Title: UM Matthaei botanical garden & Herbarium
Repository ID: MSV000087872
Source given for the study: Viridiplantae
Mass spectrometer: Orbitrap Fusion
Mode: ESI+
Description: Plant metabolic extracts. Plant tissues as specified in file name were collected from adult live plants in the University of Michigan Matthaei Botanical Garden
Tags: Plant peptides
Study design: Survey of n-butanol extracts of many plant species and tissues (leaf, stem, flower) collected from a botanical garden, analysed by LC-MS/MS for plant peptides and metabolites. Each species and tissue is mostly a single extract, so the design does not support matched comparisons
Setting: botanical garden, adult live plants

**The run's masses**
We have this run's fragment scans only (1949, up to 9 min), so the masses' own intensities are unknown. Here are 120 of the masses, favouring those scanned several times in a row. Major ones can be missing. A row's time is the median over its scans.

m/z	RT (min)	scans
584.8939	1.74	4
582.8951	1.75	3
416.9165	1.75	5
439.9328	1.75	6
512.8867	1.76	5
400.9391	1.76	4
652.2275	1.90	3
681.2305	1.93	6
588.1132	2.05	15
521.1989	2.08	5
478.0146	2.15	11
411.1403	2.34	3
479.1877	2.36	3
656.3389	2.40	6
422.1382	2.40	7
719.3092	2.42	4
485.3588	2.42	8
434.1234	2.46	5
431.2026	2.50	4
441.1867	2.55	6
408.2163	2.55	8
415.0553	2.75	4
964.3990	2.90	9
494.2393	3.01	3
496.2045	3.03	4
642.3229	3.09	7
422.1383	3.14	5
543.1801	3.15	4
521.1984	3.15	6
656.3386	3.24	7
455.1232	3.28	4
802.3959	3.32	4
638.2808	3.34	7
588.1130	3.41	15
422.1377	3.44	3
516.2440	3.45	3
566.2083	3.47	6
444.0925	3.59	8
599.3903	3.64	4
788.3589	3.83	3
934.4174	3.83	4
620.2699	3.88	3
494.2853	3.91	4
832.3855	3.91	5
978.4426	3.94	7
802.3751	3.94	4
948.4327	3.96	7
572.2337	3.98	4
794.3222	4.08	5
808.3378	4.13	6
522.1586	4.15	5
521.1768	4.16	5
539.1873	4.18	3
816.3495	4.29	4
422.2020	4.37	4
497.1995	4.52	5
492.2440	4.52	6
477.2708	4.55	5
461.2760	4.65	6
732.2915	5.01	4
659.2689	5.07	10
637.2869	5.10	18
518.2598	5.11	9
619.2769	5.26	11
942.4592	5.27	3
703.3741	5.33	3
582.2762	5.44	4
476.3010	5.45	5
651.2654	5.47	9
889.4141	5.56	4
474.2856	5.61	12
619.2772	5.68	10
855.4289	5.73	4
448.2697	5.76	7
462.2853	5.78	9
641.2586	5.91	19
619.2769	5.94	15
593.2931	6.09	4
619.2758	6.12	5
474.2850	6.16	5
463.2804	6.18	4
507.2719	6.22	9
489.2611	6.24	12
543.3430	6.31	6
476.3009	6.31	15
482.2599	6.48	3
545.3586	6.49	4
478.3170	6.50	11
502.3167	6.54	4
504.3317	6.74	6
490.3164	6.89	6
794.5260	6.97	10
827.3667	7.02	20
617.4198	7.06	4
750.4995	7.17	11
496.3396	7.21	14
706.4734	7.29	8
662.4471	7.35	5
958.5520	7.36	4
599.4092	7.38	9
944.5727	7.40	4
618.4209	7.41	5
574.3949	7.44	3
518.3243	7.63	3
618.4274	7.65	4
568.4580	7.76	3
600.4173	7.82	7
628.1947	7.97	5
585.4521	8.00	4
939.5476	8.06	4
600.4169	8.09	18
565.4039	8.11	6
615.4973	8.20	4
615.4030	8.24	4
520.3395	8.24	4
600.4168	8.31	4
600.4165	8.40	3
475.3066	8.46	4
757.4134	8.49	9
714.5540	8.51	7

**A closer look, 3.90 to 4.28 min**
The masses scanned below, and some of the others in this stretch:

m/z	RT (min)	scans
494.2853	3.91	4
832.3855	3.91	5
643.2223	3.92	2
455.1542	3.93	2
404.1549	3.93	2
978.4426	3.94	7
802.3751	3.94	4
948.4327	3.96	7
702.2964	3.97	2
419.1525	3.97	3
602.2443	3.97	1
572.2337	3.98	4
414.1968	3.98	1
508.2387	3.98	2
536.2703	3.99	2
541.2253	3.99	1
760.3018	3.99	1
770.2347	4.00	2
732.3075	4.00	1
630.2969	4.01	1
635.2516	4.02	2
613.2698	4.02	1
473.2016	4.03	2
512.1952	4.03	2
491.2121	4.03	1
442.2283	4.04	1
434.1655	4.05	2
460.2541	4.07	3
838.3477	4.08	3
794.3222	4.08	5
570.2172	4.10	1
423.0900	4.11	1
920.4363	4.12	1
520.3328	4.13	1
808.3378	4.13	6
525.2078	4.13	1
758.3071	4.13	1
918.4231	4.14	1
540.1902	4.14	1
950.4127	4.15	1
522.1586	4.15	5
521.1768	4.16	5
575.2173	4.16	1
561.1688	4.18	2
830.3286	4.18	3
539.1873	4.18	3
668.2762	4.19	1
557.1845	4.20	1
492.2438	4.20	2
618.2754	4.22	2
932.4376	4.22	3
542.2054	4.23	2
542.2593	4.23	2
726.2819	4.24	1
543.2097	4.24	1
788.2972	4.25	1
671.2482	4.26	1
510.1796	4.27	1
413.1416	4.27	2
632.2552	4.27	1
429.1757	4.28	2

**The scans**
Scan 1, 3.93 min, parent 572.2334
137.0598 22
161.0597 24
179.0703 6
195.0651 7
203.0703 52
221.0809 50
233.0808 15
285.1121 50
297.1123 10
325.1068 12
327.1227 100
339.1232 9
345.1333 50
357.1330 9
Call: Ion C26H38NO13+, likely [M+NH4]+ of C26H34O13; structure open. Estimated probability 1.00.
Peak assignments:
  137.0598 C8H9O2+
  161.0597 C10H9O2+
  179.0703 C10H11O3+
  195.0651 C10H11O4+
  203.0703 C12H11O3+
  221.0809 C12H13O4+
  233.0808 C13H13O4+
  285.1121 C17H17O4+
  297.1123 C18H17O4+
  345.1333 C19H21O6+

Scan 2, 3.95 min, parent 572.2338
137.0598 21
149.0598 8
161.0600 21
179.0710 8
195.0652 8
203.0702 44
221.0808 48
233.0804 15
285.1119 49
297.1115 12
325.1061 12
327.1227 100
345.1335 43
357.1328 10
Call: Ion C26H38NO13+, likely [M+NH4]+ of C26H34O13; structure open. Estimated probability 1.00.
Peak assignments:
  137.0598 C8H9O2+
  149.0598 C9H9O2+
  161.0600 C10H9O2+
  179.0710 C10H11O3+
  195.0652 C10H11O4+
  203.0702 C12H11O3+
  221.0808 C12H13O4+
  233.0804 C13H13O4+
  285.1119 C17H17O4+
  345.1335 C19H21O6+

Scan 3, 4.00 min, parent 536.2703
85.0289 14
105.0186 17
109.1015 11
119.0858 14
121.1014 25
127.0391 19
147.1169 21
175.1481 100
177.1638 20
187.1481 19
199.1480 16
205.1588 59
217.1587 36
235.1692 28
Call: Ion C24H42NO12+, likely [M+NH4]+ of C24H38O12; structure open. Estimated probability 0.99.
Peak assignments:
  85.0289 C4H5O2+
  105.0186 C3H5O4+
  109.1015 C8H13+
  119.0858 C9H11+
  121.1014 C9H13+
  127.0391 C6H7O3+
  147.1169 C11H15+
  175.1481 C13H19+
  177.1638 C13H21+
  187.1481 C14H19+
  199.1480 C15H19+
  205.1588 C14H21O+
  217.1587 C15H21O+
  235.1692 C15H23O2+

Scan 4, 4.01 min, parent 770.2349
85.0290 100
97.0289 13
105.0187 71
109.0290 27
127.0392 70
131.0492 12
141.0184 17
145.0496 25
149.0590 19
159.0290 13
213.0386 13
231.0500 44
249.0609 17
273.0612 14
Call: Ion C30H44NO22+, likely [M+NH4]+ of C30H40O22; structure open. Estimated probability 0.92.
Peak assignments:
  85.0290 C4H5O2+
  97.0289 C5H5O2+
  105.0187 C3H5O4+
  109.0290 C6H5O2+
  127.0392 C6H7O3+
  131.0492 C9H7O+
  141.0184 C6H5O4+
  145.0496 C6H9O4+
  149.0590 C9H9O2+
  159.0290 C6H7O5+
  231.0500 C9H11O7+
  249.0609 C9H13O8+
  273.0612 C11H13O8+

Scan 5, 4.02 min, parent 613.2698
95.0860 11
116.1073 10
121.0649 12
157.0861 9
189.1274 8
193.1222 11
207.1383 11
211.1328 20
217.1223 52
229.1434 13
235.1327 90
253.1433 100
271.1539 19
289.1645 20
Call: Ion formula C26H45O16+; adduct and structure open. Estimated probability 0.97. Likely class: Fatty Acyls.
Peak assignments:
  95.0860 C7H11+
  121.0649 C8H9O+
  157.0861 C8H13O3+
  189.1274 C13H17O+
  193.1222 C12H17O2+
  207.1383 C13H19O2+
  211.1328 C12H19O3+
  217.1223 C14H17O2+
  229.1434 C12H21O4+
  235.1327 C14H19O3+
  253.1433 C14H21O4+
  271.1539 C14H23O5+
  289.1645 C14H25O6+

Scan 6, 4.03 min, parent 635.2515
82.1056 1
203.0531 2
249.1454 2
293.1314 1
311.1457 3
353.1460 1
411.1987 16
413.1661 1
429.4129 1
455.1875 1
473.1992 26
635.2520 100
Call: Ion C26H44NaO16+, likely [M+Na]+ of C26H44O16; structure open. Estimated probability 0.96.
Possible structures for C26H44O16 [M+Na]+ (probability):
  CC(CC=CCC(C)C(CC(=O)O)OC1OC(CO)C(O)C(O)C1O)C(CC(=O)O)OC1OC(CO)C(O)C(O)C1O 0.19
  something else 0.81
Peak assignments:
  203.0531 C6H12NaO6+
  411.1987 C19H32NaO8+
  473.1992 C20H34NaO11+ loss of C6H10O5
  635.2520 C26H44NaO16+ (precursor)

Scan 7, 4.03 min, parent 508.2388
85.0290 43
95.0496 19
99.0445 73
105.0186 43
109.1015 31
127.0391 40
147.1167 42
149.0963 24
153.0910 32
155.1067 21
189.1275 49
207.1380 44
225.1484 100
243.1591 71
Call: Ion C22H38NO12+, likely [M+NH4]+ of C22H34O12; structure open. Estimated probability 0.99.
Peak assignments:
  85.0290 C4H5O2+
  95.0496 C6H7O+
  99.0445 C5H7O2+
  105.0186 C3H5O4+
  109.1015 C8H13+
  127.0391 C6H7O3+
  147.1167 C11H15+
  149.0963 C10H13O+
  153.0910 C9H13O2+
  155.1067 C9H15O2+
  189.1275 C13H17O+
  207.1380 C13H19O2+
  225.1484 C13H21O3+
  243.1591 C13H23O4+

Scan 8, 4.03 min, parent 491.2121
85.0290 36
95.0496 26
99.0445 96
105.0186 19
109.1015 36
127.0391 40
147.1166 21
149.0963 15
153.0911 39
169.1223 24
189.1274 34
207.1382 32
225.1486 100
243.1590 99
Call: Appears at about the same time as scan 7, and the two masses fit one molecule, C22H34O12, as [M+NH4]+ there and [M+H]+ here. That would make the ion C22H35O12+.
Peak assignments:
  85.0290 C4H5O2+
  95.0496 C6H7O+
  99.0445 C5H7O2+
  105.0186 C3H5O4+
  109.1015 C8H13+
  127.0391 C6H7O3+
  147.1166 C11H15+
  149.0963 C10H13O+
  153.0911 C9H13O2+
  169.1223 C10H17O2+
  189.1274 C13H17O+
  207.1382 C13H19O2+
  225.1486 C13H21O3+
  243.1590 C13H23O4+

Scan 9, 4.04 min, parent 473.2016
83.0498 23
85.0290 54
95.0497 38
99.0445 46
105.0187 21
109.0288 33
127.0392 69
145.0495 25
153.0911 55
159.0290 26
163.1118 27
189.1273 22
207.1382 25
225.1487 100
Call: Elutes with scan 7, and the two masses fit one molecule, C22H34O12, as [M+NH4]+ there and [M+H-H2O]+ here. The ion is then C22H33O11+.
Peak assignments:
  83.0498 C5H7O+
  85.0290 C4H5O2+
  95.0497 C6H7O+
  99.0445 C5H7O2+
  105.0187 C3H5O4+
  109.0288 C6H5O2+
  127.0392 C6H7O3+
  145.0495 C6H9O4+
  153.0911 C9H13O2+
  159.0290 C6H7O5+
  163.1118 C11H15O+
  189.1273 C13H17O+
  207.1382 C13H19O2+
  225.1487 C13H21O3+

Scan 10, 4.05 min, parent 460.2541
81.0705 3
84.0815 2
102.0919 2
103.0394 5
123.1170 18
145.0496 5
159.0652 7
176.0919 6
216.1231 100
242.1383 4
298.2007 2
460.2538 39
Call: Best ion formula, uncertain: C22H38NO9+. Estimated probability 0.75.
Peak assignments:
  103.0394 C4H7O3+
  123.1170 C9H15+
  145.0496 C6H9O4+
  159.0652 C7H11O4+
  176.0919 C7H14NO4+
  216.1231 C10H18NO4+
  460.2538 C22H38NO9+ (precursor)

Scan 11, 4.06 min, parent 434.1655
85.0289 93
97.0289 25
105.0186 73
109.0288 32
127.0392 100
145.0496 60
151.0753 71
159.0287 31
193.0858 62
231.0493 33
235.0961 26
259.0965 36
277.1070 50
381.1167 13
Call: Ion C18H28NO11+, likely [M+NH4]+ of C18H24O11; structure open. Estimated probability 0.98.
Possible structures for C18H24O11 [M+NH4]+ (probability):
  COc1cc(CCOC2OC(COC(=O)CC(=O)O)C(O)C(O)C2O)ccc1O (in silico) 0.09
  COc1ccc(CCOC2OC(COC(=O)CC(=O)O)C(O)C(O)C2O)cc1O (in silico) 0.03
  something else 0.88
Peak assignments:
  85.0289 C4H5O2+
  97.0289 C5H5O2+
  105.0186 C3H5O4+
  109.0288 C6H5O2+
  127.0392 C6H7O3+
  145.0496 C6H9O4+
  151.0753 C9H11O2+
  159.0287 C6H7O5+
  193.0858 C11H13O3+
  235.0961 C13H15O4+ loss of C5H13NO7
  259.0965 C15H15O4+
  277.1070 C15H17O5+

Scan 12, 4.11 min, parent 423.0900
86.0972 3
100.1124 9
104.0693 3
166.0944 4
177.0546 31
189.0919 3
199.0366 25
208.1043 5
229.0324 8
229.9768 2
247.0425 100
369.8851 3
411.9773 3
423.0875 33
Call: Ion C17H20NaO11+, likely [M+Na]+ of C17H20O11; structure open. Estimated probability 0.98.
Peak assignments:
  177.0546 C10H9O3+
  199.0366 C10H8NaO3+
  229.0324 C7H10NaO7+ loss of C10H10O4
  247.0425 C7H12NaO8+ loss of C10H8O3
  423.0875 C17H20NaO11+ (precursor)

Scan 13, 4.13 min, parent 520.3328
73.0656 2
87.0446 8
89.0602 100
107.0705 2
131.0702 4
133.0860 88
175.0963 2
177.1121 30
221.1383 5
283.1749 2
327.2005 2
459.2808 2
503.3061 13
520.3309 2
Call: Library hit: undecaethylene glycol; C22H46O12; [M+NH4]+; OCCOCCOCCOCCOCCOCCOCCOCCOCCOCCOCCO. Class: Organooxygen compounds.
Peak assignments:
  73.0656 C4H9O+
  87.0446 C4H7O2+
  89.0602 C4H9O2+ from *CCOCCO
  131.0702 C6H11O3+
  133.0860 C6H13O3+ from *CCOCCOCCO
  175.0963 C8H15O4+
  177.1121 C8H17O4+ from *CCOCCOCCOCCO
  221.1383 C10H21O5+ from *CCOCCOCCOCCOCCO
  503.3061 C22H47O12+ loss of NH3
  520.3309 C22H50NO12+ (precursor)

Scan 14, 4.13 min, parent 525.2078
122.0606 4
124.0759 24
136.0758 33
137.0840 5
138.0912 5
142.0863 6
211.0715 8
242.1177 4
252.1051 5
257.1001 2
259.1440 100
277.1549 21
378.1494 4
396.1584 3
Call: Tentative formulas, best first: C24H33N2O11+ 0.52. Assuming C24H33N2O11+: fragments: 277.1549 C15H21N2O3+, 259.1440 C15H19N2O2+, 242.1177 C15H16NO2+, 211.0715 C9H11N2O4+, 142.0863 C7H12NO2+, 138.0912 C8H12NO+, 136.0758 C8H10NO+, 124.0759 C7H10NO+.

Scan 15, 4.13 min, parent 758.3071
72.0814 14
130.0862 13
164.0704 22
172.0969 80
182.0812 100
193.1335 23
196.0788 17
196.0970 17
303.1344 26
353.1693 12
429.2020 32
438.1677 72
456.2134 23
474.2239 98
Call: Fragments with one fitting formula: 172.0969 C8H14NO3+, 130.0862 C6H12NO2+.

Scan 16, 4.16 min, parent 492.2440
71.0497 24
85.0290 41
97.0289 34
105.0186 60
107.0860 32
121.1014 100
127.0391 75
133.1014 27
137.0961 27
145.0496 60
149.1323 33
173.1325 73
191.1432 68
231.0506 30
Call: Ion C22H38NO11+, likely [M+NH4]+ of C22H34O11; structure open. Estimated probability 0.97.
Peak assignments:
  71.0497 C4H7O+
  85.0290 C4H5O2+
  97.0289 C5H5O2+
  105.0186 C3H5O4+
  107.0860 C8H11+
  121.1014 C9H13+
  127.0391 C6H7O3+
  133.1014 C10H13+
  137.0961 C9H13O+
  145.0496 C6H9O4+
  149.1323 C11H17+
  173.1325 C13H17+
  191.1432 C13H19O+
  231.0506 C9H11O7+

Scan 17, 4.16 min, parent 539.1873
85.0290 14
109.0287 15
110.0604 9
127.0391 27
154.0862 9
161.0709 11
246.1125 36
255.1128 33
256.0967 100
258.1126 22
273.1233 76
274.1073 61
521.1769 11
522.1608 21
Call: Best ion formula, uncertain: C24H31N2O12+. Estimated probability 0.81.
Peak assignments:
  85.0290 C4H5O2+
  109.0287 C6H5O2+
  110.0604 C6H8NO+
  127.0391 C6H7O3+
  154.0862 C8H12NO2+
  161.0709 C9H9N2O+
  246.1125 C14H16NO3+
  255.1128 C15H15N2O2+
  256.0967 C15H14NO3+
  258.1126 C15H16NO3+
  273.1233 C15H17N2O3+
  274.1073 C15H16NO4+
  521.1769 C24H29N2O11+ loss of H2O
  522.1608 C24H28NO12+ loss of NH3

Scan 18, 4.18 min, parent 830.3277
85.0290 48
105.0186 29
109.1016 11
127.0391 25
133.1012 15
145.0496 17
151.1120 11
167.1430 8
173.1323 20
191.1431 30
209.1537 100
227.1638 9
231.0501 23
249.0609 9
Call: Ion C34H56NO22+, likely [M+NH4]+ of C34H52O22; structure open. Estimated probability 0.83.
Peak assignments:
  85.0290 C4H5O2+
  105.0186 C3H5O4+
  109.1016 C8H13+
  127.0391 C6H7O3+
  133.1012 C10H13+
  145.0496 C6H9O4+
  151.1120 C10H15O+
  167.1430 C11H19O+
  173.1323 C13H17+
  191.1431 C13H19O+
  209.1537 C13H21O2+
  227.1638 C13H23O3+
  231.0501 C9H11O7+
  249.0609 C9H13O8+

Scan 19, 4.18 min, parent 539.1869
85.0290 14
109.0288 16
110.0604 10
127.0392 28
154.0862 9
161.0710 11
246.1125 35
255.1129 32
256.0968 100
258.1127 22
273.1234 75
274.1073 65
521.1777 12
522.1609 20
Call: Ion C24H31N2O12+, likely [M+H]+ of C24H30N2O12; structure open. Estimated probability 0.81.
Peak assignments:
  85.0290 C4H5O2+
  109.0288 C6H5O2+
  110.0604 C6H8NO+
  127.0392 C6H7O3+
  154.0862 C8H12NO2+
  161.0710 C9H9N2O+
  246.1125 C14H16NO3+
  255.1129 C15H15N2O2+
  256.0968 C15H14NO3+
  258.1127 C15H16NO3+
  273.1234 C15H17N2O3+
  274.1073 C15H16NO4+
  521.1777 C24H29N2O11+ loss of H2O
  522.1609 C24H28NO12+ loss of NH3

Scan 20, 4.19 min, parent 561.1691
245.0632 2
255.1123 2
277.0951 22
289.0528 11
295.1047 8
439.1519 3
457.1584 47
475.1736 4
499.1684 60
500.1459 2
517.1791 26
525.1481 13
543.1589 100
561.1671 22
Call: Comes out with scan 19, and together they fit one molecule, C24H30N2O12, as [M+H]+ there and [M+Na]+ here. So this ion is probably C24H30N2NaO12+.
Peak assignments:
  277.0951 C15H14N2NaO2+
  457.1584 C21H26N2NaO8+ loss of C3H4O4
  499.1684 C23H28N2NaO9+ loss of CH2O3
  517.1791 C23H30N2NaO10+ loss of CO2
  543.1589 C24H28N2NaO11+ loss of H2O
  561.1671 C24H30N2NaO12+ (precursor)

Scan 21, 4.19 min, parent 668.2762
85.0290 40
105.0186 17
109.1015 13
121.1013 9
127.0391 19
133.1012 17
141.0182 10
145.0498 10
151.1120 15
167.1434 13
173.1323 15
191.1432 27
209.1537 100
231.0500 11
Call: Ion C28H46NO17+, likely [M+NH4]+ of C28H42O17; structure open. Estimated probability 0.90.
Peak assignments:
  85.0290 C4H5O2+
  105.0186 C3H5O4+
  109.1015 C8H13+
  121.1013 C9H13+
  127.0391 C6H7O3+
  133.1012 C10H13+
  141.0182 C6H5O4+
  145.0498 C6H9O4+
  151.1120 C10H15O+
  167.1434 C11H19O+
  173.1323 C13H17+
  191.1432 C13H19O+
  209.1537 C13H21O2+
  231.0500 C9H11O7+

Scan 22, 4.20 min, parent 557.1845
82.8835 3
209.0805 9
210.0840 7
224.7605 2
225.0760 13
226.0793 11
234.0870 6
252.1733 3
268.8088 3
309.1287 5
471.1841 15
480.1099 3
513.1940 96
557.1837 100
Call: Best ion formula, uncertain: C23H34NaO14+. Estimated probability 0.81.
Peak assignments:
  209.0805 C11H13O4+
  225.0760 C11H13O5+
  471.1841 C20H32NaO11+ loss of C3H2O3
  513.1940 C22H34NaO12+ loss of CO2
  557.1837 C23H34NaO14+ (precursor)

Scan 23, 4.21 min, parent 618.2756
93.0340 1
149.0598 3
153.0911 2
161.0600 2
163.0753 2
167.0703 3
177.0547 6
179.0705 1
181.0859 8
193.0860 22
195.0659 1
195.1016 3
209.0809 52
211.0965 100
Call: Ion C28H44NO14+, likely [M+NH4]+ of C28H40O14; structure open. Estimated probability 1.00. Likely class: Lignan glycosides.
Possible structures for C28H40O14 [M+NH4]+ (probability):
  COc1cc(C(OC2OC(CO)C(O)C(O)C2O)C(CO)Oc2c(OC)cc(CCCO)cc2OC)cc(OC)c1O (in silico) 0.06
  COc1cc(CCCO)cc(OC)c1OC(CO)C(O)c1cc(OC)c(OC2OC(CO)C(O)C(O)C2O)c(OC)c1 (in silico) 0.04
  COc1cc(C(O)C(COC2OC(CO)C(O)C(O)C2O)Oc2c(OC)cc(CCCO)cc2OC)cc(OC)c1O (in silico) 0.03
  something else 0.87
Peak assignments:
  177.0547 C10H9O3+
  181.0859 C10H13O3+
  193.0860 C11H13O3+
  209.0809 C11H13O4+
  211.0965 C11H15O4+

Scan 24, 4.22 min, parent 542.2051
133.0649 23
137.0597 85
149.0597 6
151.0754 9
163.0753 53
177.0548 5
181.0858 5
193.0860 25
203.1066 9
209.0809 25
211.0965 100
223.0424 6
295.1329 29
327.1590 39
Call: Best ion formula, uncertain: C25H36NO10S+. A better scan would help confirm this. Estimated probability 0.79.
Peak assignments:
  133.0649 C9H9O+
  137.0597 C8H9O2+
  149.0597 C9H9O2+
  151.0754 C9H11O2+
  163.0753 C10H11O2+
  177.0548 C10H9O3+
  181.0858 C10H13O3+
  193.0860 C11H13O3+
  203.1066 C13H15O2+
  209.0809 C11H13O4+
  211.0965 C11H15O4+
  223.0424 C11H11O3S+
  295.1329 C19H19O3+
  327.1590 C20H23O4+

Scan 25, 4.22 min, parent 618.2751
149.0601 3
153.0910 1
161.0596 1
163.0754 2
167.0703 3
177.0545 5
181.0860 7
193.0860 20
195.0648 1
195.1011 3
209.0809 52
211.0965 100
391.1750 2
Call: Ion C28H44NO14+, likely [M+NH4]+ of C28H40O14; structure open. Estimated probability 1.00. Likely class: Lignan glycosides.
Possible structures for C28H40O14 [M+NH4]+ (probability):
  COc1cc(C(OC2OC(CO)C(O)C(O)C2O)C(CO)Oc2c(OC)cc(CCCO)cc2OC)cc(OC)c1O (in silico) 0.06
  COc1cc(CCCO)cc(OC)c1OC(CO)C(O)c1cc(OC)c(OC2OC(CO)C(O)C(O)C2O)c(OC)c1 (in silico) 0.04
  COc1cc(C(O)C(COC2OC(CO)C(O)C(O)C2O)Oc2c(OC)cc(CCCO)cc2OC)cc(OC)c1O (in silico) 0.03
  something else 0.87
Peak assignments:
  177.0545 C10H9O3+
  181.0860 C10H13O3+
  193.0860 C11H13O3+
  209.0809 C11H13O4+
  211.0965 C11H15O4+

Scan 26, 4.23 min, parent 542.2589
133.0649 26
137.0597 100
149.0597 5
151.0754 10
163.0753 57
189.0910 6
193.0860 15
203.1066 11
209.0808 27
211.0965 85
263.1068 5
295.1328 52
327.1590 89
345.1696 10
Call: Tentatively Secoisolariciresinol monoglucoside, COc1cc(CC(CO)C(COC2OC(CO)C(O)C(O)C2O)Cc2ccc(O)c(OC)c2)ccc1O or a related isomer (C26H36O11, [M+NH4]+). Estimated probability 0.52. Likely class: Lignan glycosides.
Possible structures for C26H36O11 [M+NH4]+ (probability):
  Secoisolariciresinol monoglucoside, COc1cc(CC(CO)C(COC2OC(CO)C(O)C(O)C2O)Cc2ccc(O)c(OC)c2)ccc1O 0.41
  COc1cc(CC(CO)C(CO)Cc2ccc(OC3OC(CO)C(O)C(O)C3O)c(OC)c2)ccc1O 0.11
  something else 0.48
Peak assignments:
  133.0649 C9H9O+
  137.0597 C8H9O2+
  149.0597 C9H9O2+
  151.0754 C9H11O2+
  163.0753 C10H11O2+
  189.0910 C12H13O2+
  193.0860 C11H13O3+
  203.1066 C13H15O2+
  209.0808 C11H13O4+
  211.0965 C11H15O4+
  263.1068 C18H15O2+
  295.1328 C19H19O3+
  345.1696 C20H25O5+ loss of C6H15NO6

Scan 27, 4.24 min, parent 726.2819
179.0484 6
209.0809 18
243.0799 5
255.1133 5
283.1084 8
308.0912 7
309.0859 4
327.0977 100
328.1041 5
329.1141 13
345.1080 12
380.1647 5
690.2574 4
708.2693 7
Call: Level 4: C33H37F2N9O8 | [M+H]+.
Peak assignments:
  209.0809 C11H13O4+
  708.2693 C33H36F2N9O7+ loss of H2O

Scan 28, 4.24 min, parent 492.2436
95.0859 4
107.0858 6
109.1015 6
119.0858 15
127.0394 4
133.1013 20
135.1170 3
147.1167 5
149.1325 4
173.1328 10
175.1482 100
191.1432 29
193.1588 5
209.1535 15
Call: Ion C22H38NO11+, likely [M+NH4]+ of C22H34O11; structure open. Estimated probability 0.96.
Peak assignments:
  95.0859 C7H11+
  107.0858 C8H11+
  109.1015 C8H13+
  119.0858 C9H11+
  127.0394 C6H7O3+
  133.1013 C10H13+
  147.1167 C11H15+
  149.1325 C11H17+
  173.1328 C13H17+
  175.1482 C13H19+
  191.1432 C13H19O+
  193.1588 C13H21O+
  209.1535 C13H21O2+

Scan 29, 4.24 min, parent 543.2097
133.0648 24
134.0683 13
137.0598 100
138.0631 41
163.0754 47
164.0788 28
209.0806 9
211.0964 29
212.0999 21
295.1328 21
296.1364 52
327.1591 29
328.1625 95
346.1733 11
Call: Best ion formula, uncertain: C25H36NO10S+. The selected precursor is its M+1 isotope peak.

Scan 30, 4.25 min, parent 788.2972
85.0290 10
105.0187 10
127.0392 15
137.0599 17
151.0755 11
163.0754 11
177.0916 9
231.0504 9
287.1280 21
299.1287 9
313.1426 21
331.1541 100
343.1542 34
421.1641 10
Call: Ion C35H50NO19+, likely [M+NH4]+ of C35H46O19; structure open. Estimated probability 0.95.
Peak assignments:
  85.0290 C4H5O2+
  105.0187 C3H5O4+
  127.0392 C6H7O3+
  137.0599 C8H9O2+
  151.0755 C9H11O2+
  163.0754 C10H11O2+
  177.0916 C11H13O2+
  231.0504 C9H11O7+
  287.1280 C17H19O4+
  299.1287 C18H19O4+
  331.1541 C19H23O5+
  343.1542 C20H23O5+
  421.1641 C25H25O6+

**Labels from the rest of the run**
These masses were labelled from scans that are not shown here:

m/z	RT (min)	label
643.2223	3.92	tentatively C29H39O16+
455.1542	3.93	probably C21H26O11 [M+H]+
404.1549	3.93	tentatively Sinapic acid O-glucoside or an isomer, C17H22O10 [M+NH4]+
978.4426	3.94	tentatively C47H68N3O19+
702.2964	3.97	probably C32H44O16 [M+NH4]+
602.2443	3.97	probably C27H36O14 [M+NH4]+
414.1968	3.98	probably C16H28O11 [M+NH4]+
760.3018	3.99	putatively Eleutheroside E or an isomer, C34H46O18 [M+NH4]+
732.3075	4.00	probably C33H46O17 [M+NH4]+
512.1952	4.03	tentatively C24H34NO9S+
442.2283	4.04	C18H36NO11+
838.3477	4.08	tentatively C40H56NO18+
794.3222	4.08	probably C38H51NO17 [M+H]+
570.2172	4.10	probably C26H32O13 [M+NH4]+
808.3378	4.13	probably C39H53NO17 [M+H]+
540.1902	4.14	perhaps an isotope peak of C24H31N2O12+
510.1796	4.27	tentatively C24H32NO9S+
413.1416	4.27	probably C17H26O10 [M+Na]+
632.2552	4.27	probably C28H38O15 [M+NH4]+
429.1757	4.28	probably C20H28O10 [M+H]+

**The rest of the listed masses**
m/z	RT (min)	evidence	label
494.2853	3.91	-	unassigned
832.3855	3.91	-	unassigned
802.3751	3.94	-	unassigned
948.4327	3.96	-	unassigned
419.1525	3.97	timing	probably [M+Na]+ of the molecule that gives 414.1968 (C16H28O11)
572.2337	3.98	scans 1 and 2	probably C26H34O13 [M+NH4]+
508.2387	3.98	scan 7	probably C22H34O12 [M+NH4]+
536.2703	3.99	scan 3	probably C24H38O12 [M+NH4]+
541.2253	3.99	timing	probably [M+Na]+ of the molecule that gives 536.2703 (C24H38O12)
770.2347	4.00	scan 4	probably C30H40O22 [M+NH4]+
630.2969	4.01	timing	probably [M+NH4]+ of the molecule that gives 635.2516 (C26H44O16)
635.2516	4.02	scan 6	probably C26H44O16 [M+Na]+
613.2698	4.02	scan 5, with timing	probably [M+H]+ of the molecule that gives 635.2516 (C26H44O16)
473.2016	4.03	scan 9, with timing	probably [M+H-H2O]+ of the molecule that gives 508.2387 (C22H34O12)
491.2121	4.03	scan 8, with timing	probably [M+H]+ of the molecule that gives 508.2387 (C22H34O12)
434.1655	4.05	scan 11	probably C18H24O11 [M+NH4]+
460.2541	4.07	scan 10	tentatively C22H38NO9+
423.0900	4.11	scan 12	probably C17H20O11 [M+Na]+
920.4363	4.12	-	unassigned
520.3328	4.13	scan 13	putatively undecaethylene glycol, C22H46O12 [M+NH4]+, usually a lab contaminant
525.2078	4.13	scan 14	unassigned
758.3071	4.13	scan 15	unassigned
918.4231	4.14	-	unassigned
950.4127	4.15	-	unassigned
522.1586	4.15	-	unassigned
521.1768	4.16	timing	probably [M+H-H2O]+ of the molecule that gives 539.1873 (C24H30N2O12)
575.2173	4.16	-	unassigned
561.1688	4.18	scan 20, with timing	probably [M+Na]+ of the molecule that gives 539.1873 (C24H30N2O12)
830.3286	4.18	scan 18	probably C34H52O22 [M+NH4]+
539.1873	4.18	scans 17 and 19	probably C24H30N2O12 [M+H]+
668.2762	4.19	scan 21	probably C28H42O17 [M+NH4]+
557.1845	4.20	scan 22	tentatively C23H34NaO14+
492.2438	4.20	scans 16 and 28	probably C22H34O11 [M+NH4]+
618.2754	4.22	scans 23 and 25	probably C28H40O14 [M+NH4]+
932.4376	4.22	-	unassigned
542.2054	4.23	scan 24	tentatively C25H36NO10S+
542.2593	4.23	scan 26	tentatively Secoisolariciresinol monoglucoside or an isomer, C26H36O11 [M+NH4]+
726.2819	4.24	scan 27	probably C33H37F2N9O8 [M+H]+
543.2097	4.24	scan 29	perhaps an isotope peak of C25H36NO10S+
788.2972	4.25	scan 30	probably C35H46O19 [M+NH4]+
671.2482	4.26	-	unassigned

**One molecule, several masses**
- At 3.98 min, 2 masses probably come from one molecule, C16H28O11: 414.1968 [M+NH4]+ and 419.1525 [M+Na]+.
- At 3.98 min, 3 masses probably come from one molecule, C22H34O12: 508.2387 [M+NH4]+, 491.2121 [M+H]+ and 473.2016 [M+H-H2O]+.
- At 3.99 min, 2 masses probably come from one molecule, C24H38O12: 536.2703 [M+NH4]+ and 541.2253 [M+Na]+.
- At 4.02 min, 3 masses probably come from one molecule, C26H44O16: 635.2516 [M+Na]+, 613.2698 [M+H]+ and 630.2969 [M+NH4]+.
- At 4.18 min, 3 masses probably come from one molecule, C24H30N2O12: 539.1873 [M+H]+, 561.1688 [M+Na]+ and 521.1768 [M+H-H2O]+.